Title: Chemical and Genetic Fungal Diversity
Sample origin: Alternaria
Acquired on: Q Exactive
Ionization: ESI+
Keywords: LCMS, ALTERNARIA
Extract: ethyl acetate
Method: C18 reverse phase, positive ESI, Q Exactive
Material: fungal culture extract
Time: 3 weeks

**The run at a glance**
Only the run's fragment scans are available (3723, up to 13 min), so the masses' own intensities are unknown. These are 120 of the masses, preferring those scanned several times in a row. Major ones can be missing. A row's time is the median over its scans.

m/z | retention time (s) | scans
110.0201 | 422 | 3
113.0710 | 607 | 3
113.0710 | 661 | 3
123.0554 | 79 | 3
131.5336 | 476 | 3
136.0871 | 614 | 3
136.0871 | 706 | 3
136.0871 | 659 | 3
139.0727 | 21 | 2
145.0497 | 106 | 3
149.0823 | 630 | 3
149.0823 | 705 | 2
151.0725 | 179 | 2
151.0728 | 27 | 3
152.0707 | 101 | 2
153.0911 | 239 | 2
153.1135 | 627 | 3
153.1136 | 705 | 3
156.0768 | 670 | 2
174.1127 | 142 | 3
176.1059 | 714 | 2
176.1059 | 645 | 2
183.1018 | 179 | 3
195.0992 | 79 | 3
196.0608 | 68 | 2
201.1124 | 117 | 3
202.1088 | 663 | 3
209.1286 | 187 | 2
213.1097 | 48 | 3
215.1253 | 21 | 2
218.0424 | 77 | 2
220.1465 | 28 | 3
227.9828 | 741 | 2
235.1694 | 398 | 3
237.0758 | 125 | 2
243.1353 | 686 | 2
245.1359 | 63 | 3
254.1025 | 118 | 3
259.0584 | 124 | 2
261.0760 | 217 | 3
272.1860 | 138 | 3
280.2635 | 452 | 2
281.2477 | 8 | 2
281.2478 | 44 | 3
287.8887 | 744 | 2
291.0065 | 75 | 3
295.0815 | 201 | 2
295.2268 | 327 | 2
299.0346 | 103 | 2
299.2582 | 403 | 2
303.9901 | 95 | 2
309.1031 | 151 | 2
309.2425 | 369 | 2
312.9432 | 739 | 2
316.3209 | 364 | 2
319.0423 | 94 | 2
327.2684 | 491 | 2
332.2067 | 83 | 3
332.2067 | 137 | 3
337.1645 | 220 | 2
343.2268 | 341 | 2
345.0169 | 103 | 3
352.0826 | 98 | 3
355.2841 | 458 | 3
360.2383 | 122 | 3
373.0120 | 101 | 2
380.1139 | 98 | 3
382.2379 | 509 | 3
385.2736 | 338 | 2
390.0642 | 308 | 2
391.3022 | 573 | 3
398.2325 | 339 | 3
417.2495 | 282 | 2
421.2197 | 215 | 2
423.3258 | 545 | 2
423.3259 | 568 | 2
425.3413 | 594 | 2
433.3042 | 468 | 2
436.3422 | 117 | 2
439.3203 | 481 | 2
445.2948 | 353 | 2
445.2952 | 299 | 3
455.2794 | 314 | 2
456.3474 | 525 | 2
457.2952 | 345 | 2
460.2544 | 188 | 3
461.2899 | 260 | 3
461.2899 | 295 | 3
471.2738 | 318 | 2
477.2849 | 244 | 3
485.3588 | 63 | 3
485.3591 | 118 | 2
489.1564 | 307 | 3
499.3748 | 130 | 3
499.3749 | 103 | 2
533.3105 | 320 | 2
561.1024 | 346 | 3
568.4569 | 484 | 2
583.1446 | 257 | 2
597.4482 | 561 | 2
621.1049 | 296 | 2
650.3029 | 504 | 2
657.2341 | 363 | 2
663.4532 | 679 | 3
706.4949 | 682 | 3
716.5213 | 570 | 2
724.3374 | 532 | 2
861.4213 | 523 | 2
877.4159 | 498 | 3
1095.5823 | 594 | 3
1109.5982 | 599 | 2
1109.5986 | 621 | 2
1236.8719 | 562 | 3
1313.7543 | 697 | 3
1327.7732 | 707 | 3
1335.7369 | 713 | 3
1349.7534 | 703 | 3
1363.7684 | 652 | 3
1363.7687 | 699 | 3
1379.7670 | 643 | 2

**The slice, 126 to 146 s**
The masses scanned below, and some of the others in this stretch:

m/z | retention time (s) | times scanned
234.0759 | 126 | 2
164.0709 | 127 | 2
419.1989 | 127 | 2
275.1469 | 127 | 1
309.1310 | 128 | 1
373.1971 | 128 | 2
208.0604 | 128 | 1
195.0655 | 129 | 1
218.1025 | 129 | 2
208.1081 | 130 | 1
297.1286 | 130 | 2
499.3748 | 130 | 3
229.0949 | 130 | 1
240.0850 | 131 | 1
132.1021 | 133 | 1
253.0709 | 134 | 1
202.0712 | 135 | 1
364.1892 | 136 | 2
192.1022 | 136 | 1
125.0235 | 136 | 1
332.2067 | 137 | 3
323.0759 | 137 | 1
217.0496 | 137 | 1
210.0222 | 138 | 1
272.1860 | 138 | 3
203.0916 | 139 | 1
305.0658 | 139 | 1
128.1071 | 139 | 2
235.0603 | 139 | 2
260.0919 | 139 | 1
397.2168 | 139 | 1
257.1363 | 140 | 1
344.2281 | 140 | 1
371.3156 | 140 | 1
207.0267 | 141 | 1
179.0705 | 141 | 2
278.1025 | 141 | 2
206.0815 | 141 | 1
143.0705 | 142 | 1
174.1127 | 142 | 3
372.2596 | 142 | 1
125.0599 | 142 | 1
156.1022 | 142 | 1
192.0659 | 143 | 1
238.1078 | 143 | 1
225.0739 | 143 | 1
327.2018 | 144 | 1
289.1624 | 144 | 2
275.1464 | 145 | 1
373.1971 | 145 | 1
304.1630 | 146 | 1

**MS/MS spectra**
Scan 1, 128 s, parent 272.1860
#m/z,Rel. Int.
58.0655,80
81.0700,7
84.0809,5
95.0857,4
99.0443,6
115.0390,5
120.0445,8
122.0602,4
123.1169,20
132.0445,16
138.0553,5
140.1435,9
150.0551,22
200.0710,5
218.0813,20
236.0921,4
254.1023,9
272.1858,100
C14H26NO4+; most likely C14H25NO4 as [M+H]+. No structure assigned.
Possible structures for C14H25NO4 [M+H]+ (probability): CC1(C)CC(OC(=O)CCCC(=O)O)CC(C)(C)N1 19%; COC(=O)CCC(=O)OC1CC(C)(C)NC(C)(C)C1 19%; CC(CC(=O)OC1CC(C)(C)NC(C)(C)C1)C(=O)O 4%; other 58%
Peak formulas, by exact mass: 58.0655 = C3H8N+; 81.0700 = C6H9+ (loss of C8H17NO4); 84.0809 = C5H10N+ (loss of C9H16O4); 95.0857 = C7H11+ (loss of C7H15NO4); 99.0443 = C5H7O2+ (loss of C9H19NO2); 115.0390 = C5H7O3+ (loss of C9H19NO); 120.0445 = C7H6NO+; 122.0602 = C7H8NO+; 123.1169 = C9H15+ (loss of C5H11NO4); 132.0445 = C8H6NO+; 138.0553 = C7H8NO2+; 140.1435 = C9H18N+ (loss of C5H8O4); 272.1858 = C14H26NO4+ (precursor)

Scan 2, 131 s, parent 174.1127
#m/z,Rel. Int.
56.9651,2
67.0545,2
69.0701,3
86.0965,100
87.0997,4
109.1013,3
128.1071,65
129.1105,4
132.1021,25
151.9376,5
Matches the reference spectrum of N-acetyl-l-leucine. Formula C8H15NO3, ion [M+H]+, structure CC(=O)NC(CC(C)C)C(=O)O. The isomer N-Acetyl-D-allo-isoleucine (CCC(C)C(N=C(C)O)C(=O)O) fits about as well. Compound class: Carboxylic acids and derivatives.
Peak formulas, by exact mass: 86.0965 = C5H12N+ (loss of C3H4O3); 128.1071 = C7H14NO+ (loss of CH2O2); 132.1021 = C6H14NO2+ (loss of C2H2O)

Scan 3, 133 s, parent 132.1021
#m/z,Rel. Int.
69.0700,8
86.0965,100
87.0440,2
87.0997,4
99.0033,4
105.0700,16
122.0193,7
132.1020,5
C6H14NO2+; most likely C6H13NO2 as [M+H]+. No structure assigned.
Possible structures for C6H13NO2 [M+H]+ (probability): Leucine, CC(C)CC(N)C(=O)O 15%; Isoleucine, CCC(C)C(N)C(=O)O 4%; Norleucine, CCCCC(N)C(=O)O 4%; other 77%
Peak formulas, by exact mass: 69.0700 = C5H9+ (loss of CH5NO2); 86.0965 = C5H12N+ (loss of CH2O2); 132.1020 = C6H14NO2+ (precursor)

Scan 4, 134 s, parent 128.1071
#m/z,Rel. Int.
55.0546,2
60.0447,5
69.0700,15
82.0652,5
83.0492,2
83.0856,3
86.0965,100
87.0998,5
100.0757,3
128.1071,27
The ion is C7H14NO+.
Possible structures (probability): 3-Amino-5-methylhexanoic acid, CC(C)CC(N)CC(=O)O as [M+H-H2O]+ 24%; 4-butylazetidin-2-one, CCCCC1CC(=O)N1 as [M+H]+ 5%; 3-Amino-4-methylhexanoic acid, CCC(C)C(N)CC(=O)O as [M+H-H2O]+ 4%; 4-(2-methylpropyl)azetidin-2-one, CC(C)CC1CC(=O)N1 as [M+H]+ 3%; other 64%
Peak formulas, by exact mass: 60.0447 = C2H6NO+ (loss of C5H8); 69.0700 = C5H9+ (loss of C2H5NO); 82.0652 = C5H8N+ (loss of C2H6O); 86.0965 = C5H12N+ (loss of C2H2O); 128.1071 = C7H14NO+ (precursor)

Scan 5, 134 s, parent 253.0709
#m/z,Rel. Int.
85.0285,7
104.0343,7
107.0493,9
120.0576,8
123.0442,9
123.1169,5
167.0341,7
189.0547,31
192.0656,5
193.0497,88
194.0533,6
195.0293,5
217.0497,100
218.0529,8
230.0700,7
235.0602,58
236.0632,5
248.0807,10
C12H13O6+; most likely C12H12O6 as [M+H]+. No structure assigned.
Possible structures for C12H12O6 [M+H]+ (probability): CC1(O)CC(=O)c2c(CC(=O)O)cc(O)cc2O1 (in silico) 12%; other 88%
Peak formulas, by exact mass: 85.0285 = C4H5O2+ (loss of C8H8O4); 107.0493 = C7H7O+ (loss of C5H6O5); 123.0442 = C7H7O2+ (loss of C5H6O4); 167.0341 = C8H7O4+ (loss of C4H6O2); 189.0547 = C11H9O3+ (loss of CH2O2 + H2O); 193.0497 = C10H9O4+ (loss of C2H4O2); 195.0293 = C9H7O5+ (loss of C3H6O); 217.0497 = C12H9O4+ (loss of 2 H2O); 235.0602 = C12H11O5+ (loss of H2O)

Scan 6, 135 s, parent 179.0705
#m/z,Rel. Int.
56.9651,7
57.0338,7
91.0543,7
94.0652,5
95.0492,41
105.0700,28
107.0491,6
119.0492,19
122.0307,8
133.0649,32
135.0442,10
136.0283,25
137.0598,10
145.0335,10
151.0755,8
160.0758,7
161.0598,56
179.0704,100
C10H11O3+; most likely C10H10O3 as [M+H]+. No structure assigned.
Peak formulas, by exact mass: 57.0338 = C3H5O+ (loss of C7H6O2); 91.0543 = C7H7+ (loss of C3H4O3); 95.0492 = C6H7O+ (loss of C4H4O2); 105.0700 = C8H9+ (loss of C2H2O3); 107.0491 = C7H7O+ (loss of C3H4O2); 119.0492 = C8H7O+ (loss of C2H4O2); 133.0649 = C9H9O+ (loss of CH2O2); 135.0442 = C8H7O2+ (loss of C2H4O); 137.0598 = C8H9O2+ (loss of C2H2O); 151.0755 = C9H11O2+ (loss of CO); 161.0598 = C10H9O2+ (loss of H2O); 179.0704 = C10H11O3+ (precursor)

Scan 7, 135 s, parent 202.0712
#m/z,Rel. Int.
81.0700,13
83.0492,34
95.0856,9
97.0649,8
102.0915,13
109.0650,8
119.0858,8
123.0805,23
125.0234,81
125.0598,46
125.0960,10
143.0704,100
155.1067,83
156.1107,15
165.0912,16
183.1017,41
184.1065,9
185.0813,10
C8H12NO5+; most likely C8H8O5 as [M+NH4]+. No structure assigned.
Peak formulas, by exact mass: 81.0700 = C6H9+ (loss of C2H3NO5); 83.0492 = C5H7O+ (loss of C3H5NO4); 95.0856 = C7H11+ (loss of CHNO5); 97.0649 = C6H9O+ (loss of C2H3NO4); 109.0650 = C7H9O+ (loss of CH3NO4); 125.0234 = C6H5O3+ (loss of C2H7NO2); 125.0598 = C7H9O2+ (loss of CH3NO3); 143.0704 = C7H11O3+ (loss of CHNO2)

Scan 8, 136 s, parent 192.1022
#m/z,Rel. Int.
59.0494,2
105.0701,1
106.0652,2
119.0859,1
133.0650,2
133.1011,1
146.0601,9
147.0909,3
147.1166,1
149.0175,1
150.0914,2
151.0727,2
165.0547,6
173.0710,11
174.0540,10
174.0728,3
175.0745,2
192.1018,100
Best ion formula, uncertain: C11H14NO2+.

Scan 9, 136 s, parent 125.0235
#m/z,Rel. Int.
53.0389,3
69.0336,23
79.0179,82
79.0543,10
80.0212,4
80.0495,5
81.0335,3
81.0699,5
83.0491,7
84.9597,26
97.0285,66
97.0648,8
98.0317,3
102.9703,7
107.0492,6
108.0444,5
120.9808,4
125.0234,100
C6H5O3+; most likely C6H4O3 as [M+H]+. No structure assigned.
Possible structures for C6H4O3 [M+H]+ (probability): 2,5-Furandicarboxaldehyde, O=Cc1ccc(C=O)o1 5%; 6-oxopyran-3-carbaldehyde, O=Cc1ccc(=O)oc1 4%; 2-(5-oxofuran-2-ylidene)acetaldehyde, O=CC=C1C=CC(=O)O1 4%; 7,8-dioxabicyclo[4.2.0]octa-1,3,5-trien-2-ol, Oc1cccc2ooc12 3%; other 84%
Peak formulas, by exact mass: 69.0336 = C4H5O+ (loss of C2O2); 79.0179 = C5H3O+ (loss of CH2O2); 81.0335 = C5H5O+ (loss of CO2); 97.0285 = C5H5O2+ (loss of CO); 125.0234 = C6H5O3+ (precursor)

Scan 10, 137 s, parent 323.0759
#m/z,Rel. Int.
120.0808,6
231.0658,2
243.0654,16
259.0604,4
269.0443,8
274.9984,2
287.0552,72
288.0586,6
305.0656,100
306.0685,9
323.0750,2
C15H15O8+; most likely C15H14O8 as [M+H]+. No structure assigned.
Possible structures for C15H14O8 [M+H]+ (probability): COc1cc(O)c(C(=O)O)c(C2=CC(=O)OC2(C)CC(=O)O)c1 20%; Altenuic acid IV, COc1cc(O)c(C(=O)O)c(C(=CC(=O)O)C(C)=CC(=O)O)c1 6%; other 74%
Peak formulas, by exact mass: 243.0654 = C14H11O4+ (loss of CH4O4); 269.0443 = C15H9O5+ (loss of 3 H2O); 287.0552 = C15H11O6+ (loss of 2 H2O); 305.0656 = C15H13O7+ (loss of H2O); 323.0750 = C15H15O8+ (precursor)

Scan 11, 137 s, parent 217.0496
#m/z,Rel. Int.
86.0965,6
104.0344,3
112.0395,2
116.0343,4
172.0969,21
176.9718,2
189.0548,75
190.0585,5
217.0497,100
Comes out with scan 5, and together they fit one molecule, C12H12O6, as [M+H]+ there and [M+H-2H2O]+ here. That would make the ion C12H9O4+.
Peak formulas, by exact mass: 189.0548 = C11H9O3+ (loss of CO); 217.0497 = C12H9O4+ (precursor)

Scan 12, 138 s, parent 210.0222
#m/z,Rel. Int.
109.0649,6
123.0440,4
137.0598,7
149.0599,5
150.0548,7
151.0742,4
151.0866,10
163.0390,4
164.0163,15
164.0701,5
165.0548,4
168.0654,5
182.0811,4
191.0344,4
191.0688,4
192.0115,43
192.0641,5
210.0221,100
C9H8NO3S+; most likely C9H7NO3S as [M+H]+. No structure assigned.
Peak formulas, by exact mass: 123.0440 = C7H7O2+ (loss of C2HNOS); 150.0548 = C8H8NO2+ (loss of COS); 163.0390 = C9H7O3+ (loss of HNS); 164.0163 = C8H6NOS+ (loss of CH2O2); 192.0115 = C9H6NO2S+ (loss of H2O); 210.0221 = C9H8NO3S+ (precursor)

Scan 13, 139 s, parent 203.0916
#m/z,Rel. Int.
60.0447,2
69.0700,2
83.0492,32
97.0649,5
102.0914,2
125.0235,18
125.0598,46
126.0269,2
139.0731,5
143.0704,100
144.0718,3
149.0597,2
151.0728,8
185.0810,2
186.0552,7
Best ion formula, uncertain: C9H15O5+.
Peak formulas, by exact mass: 83.0492 = C5H7O+ (loss of C4H8O4); 97.0649 = C6H9O+ (loss of C3H6O4); 125.0235 = C6H5O3+; 125.0598 = C7H9O2+ (loss of C2H6O3); 143.0704 = C7H11O3+ (loss of C2H4O2)

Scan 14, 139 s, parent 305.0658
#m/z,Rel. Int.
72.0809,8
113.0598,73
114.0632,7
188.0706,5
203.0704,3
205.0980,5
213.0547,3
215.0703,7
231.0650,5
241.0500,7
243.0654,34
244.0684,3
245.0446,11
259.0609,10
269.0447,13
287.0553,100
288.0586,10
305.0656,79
Appears at about the same time as scan 10, and together they fit one molecule, C15H14O8, as [M+H]+ there and [M+H-H2O]+ here. So this ion is probably C15H13O7+.
Peak formulas, by exact mass: 215.0703 = C13H11O3+ (loss of C2H2O4); 231.0650 = C13H11O4+ (loss of C2H2O3); 241.0500 = C14H9O4+ (loss of CH2O2 + H2O); 243.0654 = C14H11O4+ (loss of CH2O3); 245.0446 = C13H9O5+ (loss of C2H4O2); 259.0609 = C14H11O5+ (loss of CH2O2); 269.0447 = C15H9O5+ (loss of 2 H2O); 287.0553 = C15H11O6+ (loss of H2O); 305.0656 = C15H13O7+ (precursor)

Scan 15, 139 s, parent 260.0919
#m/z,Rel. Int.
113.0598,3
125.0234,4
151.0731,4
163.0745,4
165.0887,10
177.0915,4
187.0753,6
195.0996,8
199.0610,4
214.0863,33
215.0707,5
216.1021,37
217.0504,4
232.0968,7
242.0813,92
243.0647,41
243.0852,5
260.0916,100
The ion is C14H14NO4+.
Peak formulas, by exact mass: 125.0234 = C6H5O3+ (loss of C8H9NO); 163.0745 = C10H11O2+ (loss of C4H3NO2); 187.0753 = C12H11O2+ (loss of C2H3NO2); 214.0863 = C13H12NO2+ (loss of CH2O2); 215.0707 = C13H11O3+ (loss of CH3NO); 216.1021 = C13H14NO2+ (loss of CO2); 232.0968 = C13H14NO3+ (loss of CO); 242.0813 = C14H12NO3+ (loss of H2O); 243.0647 = C14H11O4+ (loss of NH3); 260.0916 = C14H14NO4+ (precursor)

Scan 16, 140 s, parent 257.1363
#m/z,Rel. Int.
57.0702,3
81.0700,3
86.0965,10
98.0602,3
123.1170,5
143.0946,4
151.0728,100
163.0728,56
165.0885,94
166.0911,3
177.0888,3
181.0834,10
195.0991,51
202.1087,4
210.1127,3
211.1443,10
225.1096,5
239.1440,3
Best ion formula, uncertain: C9H17N6O3+.
Possible structures for C9H16N6O3 [M+H]+ (probability): COCNc1nc(NCC=O)nc(NCOC)n1 11%; N-[4,6-bis(methoxymethylamino)-1,3,5-triazin-2-yl]acetamide, COCNc1nc(NCOC)nc(NC(C)=O)n1 5%; other 84%
Peak formulas, by exact mass: 86.0965 = C5H12N+ (loss of C4H5N5O3); 163.0728 = C6H7N6+; 165.0885 = C6H9N6+ (loss of C3H8O3); 181.0834 = C6H9N6O+ (loss of C3H8O2); 195.0991 = C7H11N6O+ (loss of C2H6O2); 225.1096 = C8H13N6O2+ (loss of CH4O)

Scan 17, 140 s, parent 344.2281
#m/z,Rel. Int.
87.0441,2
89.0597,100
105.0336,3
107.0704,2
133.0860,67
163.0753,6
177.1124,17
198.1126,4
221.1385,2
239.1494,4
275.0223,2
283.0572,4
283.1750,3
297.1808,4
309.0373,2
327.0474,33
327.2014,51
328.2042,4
C14H30O8, seen as [M+NH4]+; assigned to heptaethylene glycol, OCCOCCOCCOCCOCCOCCOCCO. Class: Organooxygen compounds.
Possible structures for C14H30O8 [M+NH4]+ (probability): heptaethylene glycol, OCCOCCOCCOCCOCCOCCOCCO 94%; other 6%
Peak formulas, by exact mass: 89.0597 = C4H9O2+; 133.0860 = C6H13O3+; 163.0753 = C10H11O2+; 177.1124 = C8H17O4+; 327.2014 = C14H31O8+ (loss of NH3)

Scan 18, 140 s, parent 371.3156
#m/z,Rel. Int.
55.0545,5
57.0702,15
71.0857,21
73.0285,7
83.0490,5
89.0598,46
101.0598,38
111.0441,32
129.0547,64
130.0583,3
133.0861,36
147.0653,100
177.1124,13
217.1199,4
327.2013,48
Likely Di(2-ethylhexyl) adipate, CCCCC(CC)COC(=O)CCCCC(=O)OCC(CC)CCCC (C22H42O4, [M+H]+).
Possible structures for C22H42O4 [M+H]+ (probability): Di(2-ethylhexyl) adipate, CCCCC(CC)COC(=O)CCCCC(=O)OCC(CC)CCCC 84%; other 16%
Peak formulas, by exact mass: 55.0545 = C4H7+; 57.0702 = C4H9+; 71.0857 = C5H11+; 73.0285 = C3H5O2+; 83.0490 = C5H7O+; 101.0598 = C5H9O2+; 111.0441 = C6H7O2+; 129.0547 = C6H9O3+; 147.0653 = C6H11O4+

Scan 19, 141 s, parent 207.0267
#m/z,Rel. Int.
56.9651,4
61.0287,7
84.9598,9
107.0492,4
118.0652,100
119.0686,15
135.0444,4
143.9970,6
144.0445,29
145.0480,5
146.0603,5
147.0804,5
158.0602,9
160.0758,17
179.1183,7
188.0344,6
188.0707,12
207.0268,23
Best ion formula, uncertain: C8H8NaO5+. Another ion of the same compound would help confirm this. Some main peaks are unassigned, so the spectrum may be mixed.

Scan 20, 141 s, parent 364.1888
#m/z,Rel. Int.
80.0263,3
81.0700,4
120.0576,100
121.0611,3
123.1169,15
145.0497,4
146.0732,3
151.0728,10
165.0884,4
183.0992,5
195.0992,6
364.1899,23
C17H31ClNO5+; most likely C17H30ClNO5 as [M+H]+. No structure assigned.
Possible structures for C17H30ClNO5 [M+H]+ (probability): CC1(C)CC(OC(=O)CCC(=O)OCCO)CC(C)(C)N1CCCl (in silico) 18%; other 82%
Peak formulas, by exact mass: 120.0576 = C5H11ClN+; 123.1169 = C9H15+; 364.1899 = C17H31ClNO5+ (precursor)

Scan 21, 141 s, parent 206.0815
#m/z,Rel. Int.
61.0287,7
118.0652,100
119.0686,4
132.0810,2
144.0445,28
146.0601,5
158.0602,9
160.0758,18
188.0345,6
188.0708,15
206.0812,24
The ion is C11H12NO3+. Class: Indoles and derivatives.
Peak formulas, by exact mass: 61.0287 = C2H5O2+ (loss of C9H7NO); 118.0652 = C8H8N+ (loss of C3H4O3); 144.0445 = C9H6NO+ (loss of C2H6O2); 146.0601 = C9H8NO+ (loss of C2H4O2); 158.0602 = C10H8NO+ (loss of CH4O2); 160.0758 = C10H10NO+ (loss of CH2O2); 188.0708 = C11H10NO2+ (loss of H2O); 206.0812 = C11H12NO3+ (precursor)

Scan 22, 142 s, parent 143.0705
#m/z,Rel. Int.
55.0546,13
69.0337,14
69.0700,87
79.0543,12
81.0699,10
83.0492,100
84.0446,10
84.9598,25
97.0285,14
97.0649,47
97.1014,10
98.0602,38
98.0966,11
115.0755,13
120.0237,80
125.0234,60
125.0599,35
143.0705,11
The ion is C7H11O3+.
Peak formulas, by exact mass: 55.0546 = C4H7+ (loss of C3H4O3); 69.0337 = C4H5O+ (loss of C3H6O2); 69.0700 = C5H9+ (loss of C2H2O3); 79.0543 = C6H7+ (loss of CH2O2 + H2O); 81.0699 = C6H9+ (loss of CH2O3); 83.0492 = C5H7O+ (loss of C2H4O2); 97.0285 = C5H5O2+ (loss of C2H6O); 97.0649 = C6H9O+ (loss of CH2O2); 115.0755 = C6H11O2+ (loss of CO); 125.0599 = C7H9O2+ (loss of H2O); 143.0705 = C7H11O3+ (precursor)

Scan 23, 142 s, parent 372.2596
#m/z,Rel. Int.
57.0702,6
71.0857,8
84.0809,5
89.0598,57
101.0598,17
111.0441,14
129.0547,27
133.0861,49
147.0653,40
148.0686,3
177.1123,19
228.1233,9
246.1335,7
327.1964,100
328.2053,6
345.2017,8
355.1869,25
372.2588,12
C16H38NO8+; most likely C16H34O8 as [M+NH4]+. No structure assigned. Class: Organooxygen compounds. This scan alone may not settle the call.
Possible structures for C16H34O8 [M+NH4]+ (probability): CCOCCOCCOCCOCCOCCOCCOCCO 16%; other 84%
Peak formulas, by exact mass: 57.0702 = C4H9+; 71.0857 = C5H11+; 89.0598 = C4H9O2+; 101.0598 = C5H9O2+; 111.0441 = C6H7O2+; 129.0547 = C6H9O3+; 133.0861 = C6H13O3+; 147.0653 = C6H11O4+; 177.1123 = C8H17O4+; 372.2588 = C16H38NO8+ (precursor)

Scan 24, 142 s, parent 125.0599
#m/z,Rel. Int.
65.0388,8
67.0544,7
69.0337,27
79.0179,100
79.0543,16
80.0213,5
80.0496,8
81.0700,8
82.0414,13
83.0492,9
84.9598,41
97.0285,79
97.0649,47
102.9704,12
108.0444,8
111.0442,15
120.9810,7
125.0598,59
The ion is C7H9O2+.
Peak formulas, by exact mass: 65.0388 = C5H5+ (loss of C2H4O2); 67.0544 = C5H7+ (loss of C2H2O2); 69.0337 = C4H5O+ (loss of C3H4O); 79.0179 = C5H3O+ (loss of C2H6O); 79.0543 = C6H7+ (loss of CH2O2); 81.0700 = C6H9+ (loss of CO2); 83.0492 = C5H7O+ (loss of C2H2O); 97.0285 = C5H5O2+ (loss of C2H4); 97.0649 = C6H9O+ (loss of CO); 111.0442 = C6H7O2+ (loss of CH2); 125.0598 = C7H9O2+ (precursor)

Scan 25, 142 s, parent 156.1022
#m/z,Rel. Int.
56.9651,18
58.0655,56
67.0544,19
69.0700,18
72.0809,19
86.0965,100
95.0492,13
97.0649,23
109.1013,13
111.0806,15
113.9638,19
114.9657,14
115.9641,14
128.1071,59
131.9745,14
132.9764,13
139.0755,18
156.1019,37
Tentatively Bemegride, CCC1(C)CC(=O)NC(=O)C1 or a related isomer (C8H13NO2, [M+H]+).
Possible structures for C8H13NO2 [M+H]+ (probability): Bemegride, CCC1(C)CC(=O)NC(=O)C1 34%; 3,3-diethylpyrrolidine-2,5-dione, CCC1(CC)CC(=O)NC1=O 5%; other 61%
Peak formulas, by exact mass: 58.0655 = C3H8N+ (loss of C5H6O2); 67.0544 = C5H7+ (loss of C3H7NO2); 69.0700 = C5H9+ (loss of C3H5NO2); 72.0809 = C4H10N+ (loss of C4H4O2); 86.0965 = C5H12N+ (loss of C3H2O2); 95.0492 = C6H7O+ (loss of C2H7NO); 97.0649 = C6H9O+ (loss of C2H5NO); 111.0806 = C7H11O+ (loss of CH3NO); 128.1071 = C7H14NO+ (loss of CO); 139.0755 = C8H11O2+ (loss of NH3); 156.1019 = C8H14NO2+ (precursor)

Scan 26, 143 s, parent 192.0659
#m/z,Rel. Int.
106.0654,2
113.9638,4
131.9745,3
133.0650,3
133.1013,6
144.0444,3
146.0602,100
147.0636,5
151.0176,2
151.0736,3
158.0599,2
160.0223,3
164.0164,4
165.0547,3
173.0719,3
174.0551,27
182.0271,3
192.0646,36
Likely (2-oxo-2,3-dihydro-1H-indol-3-yl)acetic acid, O=C(O)CC1C(O)=Nc2ccccc21 (C10H9NO3, [M+H]+). Class: Indoles and derivatives.
Possible structures for C10H9NO3 [M+H]+ (probability): (2-oxo-2,3-dihydro-1H-indol-3-yl)acetic acid, O=C(O)CC1C(O)=Nc2ccccc21 70%; other 30%
Peak formulas, by exact mass: 146.0602 = C9H8NO+ (loss of CH2O2); 174.0551 = C10H8NO2+ (loss of H2O); 192.0646 = C10H10NO3+ (precursor)

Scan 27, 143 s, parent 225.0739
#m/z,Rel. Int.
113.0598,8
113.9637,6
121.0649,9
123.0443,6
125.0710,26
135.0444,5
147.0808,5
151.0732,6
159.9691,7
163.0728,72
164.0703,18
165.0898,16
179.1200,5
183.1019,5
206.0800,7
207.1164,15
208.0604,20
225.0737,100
Best ion formula, uncertain: C9H14NaO5+. This scan alone may not settle the call.

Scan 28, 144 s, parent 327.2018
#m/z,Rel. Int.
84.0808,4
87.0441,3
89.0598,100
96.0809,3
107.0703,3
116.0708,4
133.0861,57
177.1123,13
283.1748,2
Appears at about the same time as scan 17, and together they fit one molecule, C14H30O8, as [M+NH4]+ there and [M+H]+ here. C14H30O8, seen as [M+H]+; assigned to heptaethylene glycol, OCCOCCOCCOCCOCCOCCOCCO.
Possible structures for C14H30O8 [M+H]+ (probability): heptaethylene glycol, OCCOCCOCCOCCOCCOCCOCCO 96%; other 4%
Peak formulas, by exact mass: 89.0598 = C4H9O2+; 133.0861 = C6H13O3+ (loss of C8H18O5); 177.1123 = C8H17O4+ (loss of C6H14O4)

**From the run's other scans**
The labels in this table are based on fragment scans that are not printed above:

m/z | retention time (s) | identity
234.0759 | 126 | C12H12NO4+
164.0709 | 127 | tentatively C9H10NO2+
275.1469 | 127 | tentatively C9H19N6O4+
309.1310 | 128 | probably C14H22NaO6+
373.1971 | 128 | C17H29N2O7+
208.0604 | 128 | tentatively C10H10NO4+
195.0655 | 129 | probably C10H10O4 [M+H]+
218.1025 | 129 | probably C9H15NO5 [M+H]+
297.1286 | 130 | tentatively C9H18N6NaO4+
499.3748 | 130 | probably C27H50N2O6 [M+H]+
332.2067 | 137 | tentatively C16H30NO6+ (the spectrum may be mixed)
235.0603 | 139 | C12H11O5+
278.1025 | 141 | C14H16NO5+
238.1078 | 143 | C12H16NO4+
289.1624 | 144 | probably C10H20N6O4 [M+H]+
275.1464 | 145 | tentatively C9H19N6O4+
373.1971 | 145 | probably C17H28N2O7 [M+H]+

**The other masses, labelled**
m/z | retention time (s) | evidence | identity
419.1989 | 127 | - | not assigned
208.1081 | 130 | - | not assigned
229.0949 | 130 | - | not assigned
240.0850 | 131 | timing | probably [M+Na]+ of the molecule that gives 218.1025 (C9H15NO5)
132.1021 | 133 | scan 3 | probably C6H13NO2 [M+H]+
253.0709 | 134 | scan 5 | probably C12H12O6 [M+H]+
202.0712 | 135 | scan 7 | probably C8H8O5 [M+NH4]+
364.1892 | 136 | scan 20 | probably C17H30ClNO5 [M+H]+
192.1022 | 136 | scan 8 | tentatively C11H14NO2+
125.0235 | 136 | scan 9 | probably C6H4O3 [M+H]+
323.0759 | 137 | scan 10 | probably C15H14O8 [M+H]+
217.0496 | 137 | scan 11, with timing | probably [M+H-2H2O]+ of the molecule that gives 253.0709 (C12H12O6)
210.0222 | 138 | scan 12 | probably C9H7NO3S [M+H]+
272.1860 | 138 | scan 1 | probably C14H25NO4 [M+H]+
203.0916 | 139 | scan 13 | tentatively C9H15O5+
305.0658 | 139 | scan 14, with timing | probably [M+H-H2O]+ of the molecule that gives 323.0759 (C15H14O8)
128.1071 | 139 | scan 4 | C7H14NO+
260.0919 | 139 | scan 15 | C14H14NO4+
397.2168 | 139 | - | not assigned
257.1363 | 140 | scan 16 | tentatively C9H17N6O3+
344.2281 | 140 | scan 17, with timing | probably [M+NH4]+ of the molecule that gives 327.2018 (heptaethylene glycol), usually a lab contaminant
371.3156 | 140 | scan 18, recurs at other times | likely Di(2-ethylhexyl) adipate, C22H42O4 [M+H]+, usually a lab contaminant (perhaps background, or a peak's tail)
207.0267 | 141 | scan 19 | tentatively C8H8NaO5+ (the spectrum may be mixed)
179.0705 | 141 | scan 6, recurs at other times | probably C10H10O3 [M+H]+ (perhaps background, or a peak's tail)
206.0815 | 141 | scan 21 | C11H12NO3+
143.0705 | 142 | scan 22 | C7H11O3+
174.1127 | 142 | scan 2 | putatively N-acetyl-l-leucine or an isomer, C8H15NO3 [M+H]+
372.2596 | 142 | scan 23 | probably C16H34O8 [M+NH4]+
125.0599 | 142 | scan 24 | C7H9O2+
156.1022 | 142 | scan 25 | tentatively Bemegride or an isomer, C8H13NO2 [M+H]+
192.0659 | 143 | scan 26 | likely (2-oxo-2,3-dihydro-1H-indol-3-yl)acetic acid, C10H9NO3 [M+H]+
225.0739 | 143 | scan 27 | tentatively C9H14NaO5+
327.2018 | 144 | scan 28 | heptaethylene glycol, C14H30O8 [M+H]+, usually a lab contaminant
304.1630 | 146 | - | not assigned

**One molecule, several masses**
- At 129 s, 2 masses probably come from one molecule, C9H15NO5: 218.1025 [M+H]+ and 240.0850 [M+Na]+.
- At 134 s, 2 masses probably come from one molecule, C12H12O6: 253.0709 [M+H]+ and 217.0496 [M+H-2H2O]+.
- At 137 s, 2 masses probably come from one molecule, C15H14O8: 323.0759 [M+H]+ and 305.0658 [M+H-H2O]+.
- At 144 s, 2 masses probably come from one molecule, heptaethylene glycol (C14H30O8), usually a lab contaminant: 327.2018 [M+H]+ and 344.2281 [M+NH4]+.